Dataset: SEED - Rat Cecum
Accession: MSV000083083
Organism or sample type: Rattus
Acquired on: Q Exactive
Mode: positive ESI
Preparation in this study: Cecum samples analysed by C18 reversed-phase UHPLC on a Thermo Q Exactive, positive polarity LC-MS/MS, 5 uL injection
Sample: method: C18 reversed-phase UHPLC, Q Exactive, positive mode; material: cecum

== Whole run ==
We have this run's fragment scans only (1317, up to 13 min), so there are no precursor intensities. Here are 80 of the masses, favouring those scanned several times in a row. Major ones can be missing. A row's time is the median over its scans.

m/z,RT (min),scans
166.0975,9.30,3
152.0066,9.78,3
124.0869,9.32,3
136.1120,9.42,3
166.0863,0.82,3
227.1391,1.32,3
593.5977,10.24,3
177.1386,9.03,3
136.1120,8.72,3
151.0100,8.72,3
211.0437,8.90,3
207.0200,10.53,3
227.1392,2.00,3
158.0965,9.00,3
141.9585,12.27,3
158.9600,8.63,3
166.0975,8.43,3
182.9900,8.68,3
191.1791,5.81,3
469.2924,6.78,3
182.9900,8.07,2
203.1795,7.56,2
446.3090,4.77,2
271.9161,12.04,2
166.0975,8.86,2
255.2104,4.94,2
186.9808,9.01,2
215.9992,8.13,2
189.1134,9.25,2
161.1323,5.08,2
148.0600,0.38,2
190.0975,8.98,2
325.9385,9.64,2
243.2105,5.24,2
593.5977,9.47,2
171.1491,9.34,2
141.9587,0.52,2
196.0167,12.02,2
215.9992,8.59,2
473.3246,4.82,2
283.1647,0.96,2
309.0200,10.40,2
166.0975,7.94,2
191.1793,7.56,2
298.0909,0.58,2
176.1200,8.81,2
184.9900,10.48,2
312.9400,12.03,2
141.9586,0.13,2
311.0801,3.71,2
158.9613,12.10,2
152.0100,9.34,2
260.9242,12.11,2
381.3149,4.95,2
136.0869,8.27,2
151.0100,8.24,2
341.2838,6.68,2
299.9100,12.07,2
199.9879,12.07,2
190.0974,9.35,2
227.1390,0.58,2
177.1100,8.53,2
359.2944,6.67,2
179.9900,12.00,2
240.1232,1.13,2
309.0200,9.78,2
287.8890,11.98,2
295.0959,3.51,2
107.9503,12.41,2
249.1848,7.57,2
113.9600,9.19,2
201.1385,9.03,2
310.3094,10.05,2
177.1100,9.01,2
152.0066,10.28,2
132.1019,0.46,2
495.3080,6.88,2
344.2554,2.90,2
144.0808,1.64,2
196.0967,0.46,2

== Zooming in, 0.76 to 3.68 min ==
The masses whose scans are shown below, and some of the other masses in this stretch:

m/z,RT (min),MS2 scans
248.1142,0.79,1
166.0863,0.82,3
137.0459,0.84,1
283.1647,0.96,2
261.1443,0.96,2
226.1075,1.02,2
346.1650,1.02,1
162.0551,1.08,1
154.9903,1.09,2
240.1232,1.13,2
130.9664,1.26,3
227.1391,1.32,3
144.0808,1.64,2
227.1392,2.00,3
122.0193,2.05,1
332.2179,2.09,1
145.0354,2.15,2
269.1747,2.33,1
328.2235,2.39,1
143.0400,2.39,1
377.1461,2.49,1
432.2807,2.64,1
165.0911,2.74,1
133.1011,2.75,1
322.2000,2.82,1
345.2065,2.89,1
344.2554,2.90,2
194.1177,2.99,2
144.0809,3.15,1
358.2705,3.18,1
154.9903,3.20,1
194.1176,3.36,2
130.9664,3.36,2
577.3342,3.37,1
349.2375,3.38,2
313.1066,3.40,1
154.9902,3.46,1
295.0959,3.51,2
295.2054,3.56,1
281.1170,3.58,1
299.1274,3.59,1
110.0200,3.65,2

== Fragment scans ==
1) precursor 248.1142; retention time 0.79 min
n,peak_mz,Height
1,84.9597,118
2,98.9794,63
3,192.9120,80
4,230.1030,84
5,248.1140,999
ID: Ion formula probably C11H14N5O2+. A better scan would help confirm this.

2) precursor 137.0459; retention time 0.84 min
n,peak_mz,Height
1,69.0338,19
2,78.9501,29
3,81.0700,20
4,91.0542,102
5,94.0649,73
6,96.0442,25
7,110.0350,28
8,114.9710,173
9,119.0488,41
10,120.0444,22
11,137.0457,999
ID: Ion formula C5H5N4O+; adduct and structure open.

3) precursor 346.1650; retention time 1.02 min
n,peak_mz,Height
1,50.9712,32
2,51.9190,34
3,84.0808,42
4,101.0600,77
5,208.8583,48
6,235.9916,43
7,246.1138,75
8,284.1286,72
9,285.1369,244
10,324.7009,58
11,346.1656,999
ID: Ion formula probably C19H24NO5+. A better scan would help confirm this. (p = 0.80).
Fragment ions:
  346.1656 C19H24NO5+ precursor
  285.1369 C17H19NO3+•
  284.1286 C17H18NO3+ (loss of C2H6O2)
  101.0600 C5H9O2+
  84.0808 C5H10N+

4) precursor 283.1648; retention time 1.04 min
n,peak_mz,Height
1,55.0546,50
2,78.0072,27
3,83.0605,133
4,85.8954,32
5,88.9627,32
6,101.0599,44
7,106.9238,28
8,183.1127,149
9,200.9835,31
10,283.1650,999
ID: Ion formula probably C14H23N2O4+. (p = 0.62).
Structure candidates for C14H23N2O4 [M]+, most likely first:
  Cc1n(CCCCC(=O)O)cc[n+]1CCCCC(=O)O (in silico), p=0.16
  none of these, p=0.84
Fragment ions:
  283.1650 C14H23N2O4+ precursor
  183.1127 C9H15N2O2+
  101.0599 C5H9O2+
  83.0605 C4H7N2+
  55.0546 C4H7+

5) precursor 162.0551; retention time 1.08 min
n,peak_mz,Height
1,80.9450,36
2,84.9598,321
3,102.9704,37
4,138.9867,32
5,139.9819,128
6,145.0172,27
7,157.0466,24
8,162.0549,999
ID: Reads as metal adduct ion. (p = 0.53)

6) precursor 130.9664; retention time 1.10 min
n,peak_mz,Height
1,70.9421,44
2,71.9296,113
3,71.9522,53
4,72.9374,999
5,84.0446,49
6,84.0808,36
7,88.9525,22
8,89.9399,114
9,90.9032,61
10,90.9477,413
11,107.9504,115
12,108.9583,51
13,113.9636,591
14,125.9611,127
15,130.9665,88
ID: Reads as inorganic or metal-containing ion. (p = 0.80)

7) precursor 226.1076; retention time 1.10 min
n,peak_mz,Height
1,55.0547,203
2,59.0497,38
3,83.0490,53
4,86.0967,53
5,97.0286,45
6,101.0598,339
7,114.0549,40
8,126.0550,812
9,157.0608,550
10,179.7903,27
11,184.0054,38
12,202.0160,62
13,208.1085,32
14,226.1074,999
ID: Ion formula probably C11H16NO4+. (p = 0.63).
Structure candidates for C11H15NO4 [M+H]+, most likely first:
  5-(3-hydroxy-2-methyl-4-oxo-1-pyridinyl)pentanoic acid, Cc1c(O)c(=O)ccn1CCCCC(=O)O, p=0.35
  none of these, p=0.65
Fragment ions:
  226.1074 C11H16NO4+ precursor
  126.0550 C6H8NO2+
  114.0549 C5H8NO2+
  101.0598 C5H9O2+
  97.0286 C5H5O2+
  86.0967 C5H12N+
  83.0490 C5H7O+
  59.0497 C3H7O+
  55.0547 C4H7+

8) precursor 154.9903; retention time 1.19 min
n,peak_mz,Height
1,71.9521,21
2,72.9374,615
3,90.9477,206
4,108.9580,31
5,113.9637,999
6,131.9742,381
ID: Reads as inorganic or metal-containing ion. (p = 0.80)

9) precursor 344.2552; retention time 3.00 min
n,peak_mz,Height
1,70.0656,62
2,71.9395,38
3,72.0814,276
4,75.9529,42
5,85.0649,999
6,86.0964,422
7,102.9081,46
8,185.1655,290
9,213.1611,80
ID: Ion formula probably C17H34N3O4+. A better scan would help confirm this. (p = 0.74).
Fragment ions:
  185.1655 C10H21N2O+
  86.0964 C5H12N+
  85.0649 C5H9O+
  72.0814 C4H10N+
  70.0656 C4H8N+

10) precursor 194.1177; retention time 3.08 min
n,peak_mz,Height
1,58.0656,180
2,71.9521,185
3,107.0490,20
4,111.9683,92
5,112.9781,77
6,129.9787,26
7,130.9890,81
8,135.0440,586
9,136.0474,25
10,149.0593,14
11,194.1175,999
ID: Ion C11H16NO2+, likely [M]+ of C11H16NO2; structure open. (p = 0.81).
Structure candidates for C11H16NO2 [M]+, most likely first:
  (4-carboxyphenyl)methyl-trimethylazanium, C[N+](C)(C)Cc1ccc(C(=O)O)cc1, p=0.48
  (3-carboxyphenyl)methyl-trimethylazanium, C[N+](C)(C)Cc1cccc(C(=O)O)c1, p=0.03
  none of these, p=0.49
Fragment ions:
  194.1175 C11H16NO2+ precursor
  135.0440 C8H7O2+ (loss of C3H9N)
  58.0656 C3H8N+

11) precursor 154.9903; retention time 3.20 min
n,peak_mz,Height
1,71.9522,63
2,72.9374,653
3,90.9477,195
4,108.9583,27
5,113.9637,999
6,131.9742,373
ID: Reads as inorganic or metal-containing ion. (p = 0.80)

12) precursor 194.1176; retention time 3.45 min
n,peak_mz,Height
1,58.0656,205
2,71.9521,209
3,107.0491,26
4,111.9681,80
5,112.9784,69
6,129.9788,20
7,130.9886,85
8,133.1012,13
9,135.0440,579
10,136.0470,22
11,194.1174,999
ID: Ion C11H16NO2+, likely [M]+ of C11H16NO2; structure open. (p = 0.81).
Structure candidates for C11H16NO2 [M]+, most likely first:
  (4-carboxyphenyl)methyl-trimethylazanium, C[N+](C)(C)Cc1ccc(C(=O)O)cc1, p=0.48
  (3-carboxyphenyl)methyl-trimethylazanium, C[N+](C)(C)Cc1cccc(C(=O)O)c1, p=0.03
  none of these, p=0.49
Fragment ions:
  194.1174 C11H16NO2+ precursor
  135.0440 C8H7O2+ (loss of C3H9N)
  107.0491 C7H7O+ (loss of C4H9NO)
  58.0656 C3H8N+

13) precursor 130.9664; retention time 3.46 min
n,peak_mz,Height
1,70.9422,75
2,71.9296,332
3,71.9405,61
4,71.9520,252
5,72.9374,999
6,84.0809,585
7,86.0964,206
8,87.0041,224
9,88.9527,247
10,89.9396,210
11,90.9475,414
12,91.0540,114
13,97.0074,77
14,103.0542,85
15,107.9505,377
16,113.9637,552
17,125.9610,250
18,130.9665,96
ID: Reads as inorganic or metal-containing ion. (p = 0.80)

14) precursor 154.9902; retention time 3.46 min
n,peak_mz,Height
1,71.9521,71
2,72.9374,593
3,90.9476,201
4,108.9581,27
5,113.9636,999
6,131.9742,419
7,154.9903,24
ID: Reads as inorganic or metal-containing ion. (p = 0.80)

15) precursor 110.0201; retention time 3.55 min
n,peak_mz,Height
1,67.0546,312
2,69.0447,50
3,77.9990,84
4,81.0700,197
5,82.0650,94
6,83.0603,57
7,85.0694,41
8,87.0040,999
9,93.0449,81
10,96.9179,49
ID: Reads as inorganic or metal-containing ion. A better scan would help confirm this. (p = 0.90)

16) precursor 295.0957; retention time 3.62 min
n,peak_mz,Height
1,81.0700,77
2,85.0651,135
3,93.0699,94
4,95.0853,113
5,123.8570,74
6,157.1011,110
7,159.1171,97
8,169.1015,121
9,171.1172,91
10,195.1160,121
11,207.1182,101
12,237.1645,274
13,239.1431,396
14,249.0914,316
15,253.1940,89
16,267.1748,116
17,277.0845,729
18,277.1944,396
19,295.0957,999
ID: Ion formula probably C18H15O4+.

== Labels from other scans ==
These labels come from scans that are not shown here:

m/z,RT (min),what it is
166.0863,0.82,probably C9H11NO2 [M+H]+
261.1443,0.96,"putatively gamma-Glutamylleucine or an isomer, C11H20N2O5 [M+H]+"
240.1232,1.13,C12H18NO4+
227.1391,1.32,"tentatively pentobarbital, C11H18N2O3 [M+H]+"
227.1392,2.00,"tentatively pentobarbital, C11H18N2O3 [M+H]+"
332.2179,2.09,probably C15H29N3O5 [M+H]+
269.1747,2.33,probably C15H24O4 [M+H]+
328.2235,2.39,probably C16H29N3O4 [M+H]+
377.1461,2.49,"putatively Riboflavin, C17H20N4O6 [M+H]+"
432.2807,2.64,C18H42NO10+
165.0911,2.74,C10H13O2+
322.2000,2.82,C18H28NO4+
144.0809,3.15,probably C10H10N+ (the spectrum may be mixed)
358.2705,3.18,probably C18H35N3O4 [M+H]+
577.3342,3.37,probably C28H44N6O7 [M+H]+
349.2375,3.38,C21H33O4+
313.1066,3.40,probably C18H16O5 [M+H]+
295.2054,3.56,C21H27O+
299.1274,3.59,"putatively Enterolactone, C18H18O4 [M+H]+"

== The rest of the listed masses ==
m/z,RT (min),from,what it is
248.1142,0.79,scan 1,tentatively C11H14N5O2+
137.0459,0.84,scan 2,probably C5H5N4O+
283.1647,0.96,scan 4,tentatively C14H23N2O4+
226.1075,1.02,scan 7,tentatively C11H16NO4+
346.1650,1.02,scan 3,tentatively C19H24NO5+
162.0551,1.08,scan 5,probably a metal adduct ion
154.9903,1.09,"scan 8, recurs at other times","probably an inorganic or metal-containing ion (perhaps background, or a peak's tail)"
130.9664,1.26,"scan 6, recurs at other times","probably an inorganic or metal-containing ion (perhaps background, or a peak's tail)"
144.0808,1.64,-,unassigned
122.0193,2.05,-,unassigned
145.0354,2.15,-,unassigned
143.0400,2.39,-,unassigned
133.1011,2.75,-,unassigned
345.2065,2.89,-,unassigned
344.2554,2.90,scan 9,tentatively C17H34N3O4+
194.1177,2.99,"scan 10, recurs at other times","probably C11H16NO2 [M]+ (perhaps background, or a peak's tail)"
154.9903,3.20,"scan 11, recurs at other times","probably an inorganic or metal-containing ion (perhaps background, or a peak's tail)"
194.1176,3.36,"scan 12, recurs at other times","probably C11H16NO2 [M]+ (perhaps background, or a peak's tail)"
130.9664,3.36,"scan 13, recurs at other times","probably an inorganic or metal-containing ion (perhaps background, or a peak's tail)"
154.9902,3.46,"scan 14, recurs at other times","probably an inorganic or metal-containing ion (perhaps background, or a peak's tail)"
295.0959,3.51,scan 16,tentatively C18H15O4+
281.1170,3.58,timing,probably [M+H-H2O]+ of the molecule that gives 299.1274 (putatively Enterolactone)
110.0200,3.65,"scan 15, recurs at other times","probably an inorganic or metal-containing ion (perhaps background, or a peak's tail)"

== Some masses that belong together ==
- At 3.59 min, 2 masses probably come from one molecule, putatively Enterolactone (C18H18O4): 299.1274 [M+H]+ and 281.1170 [M+H-H2O]+.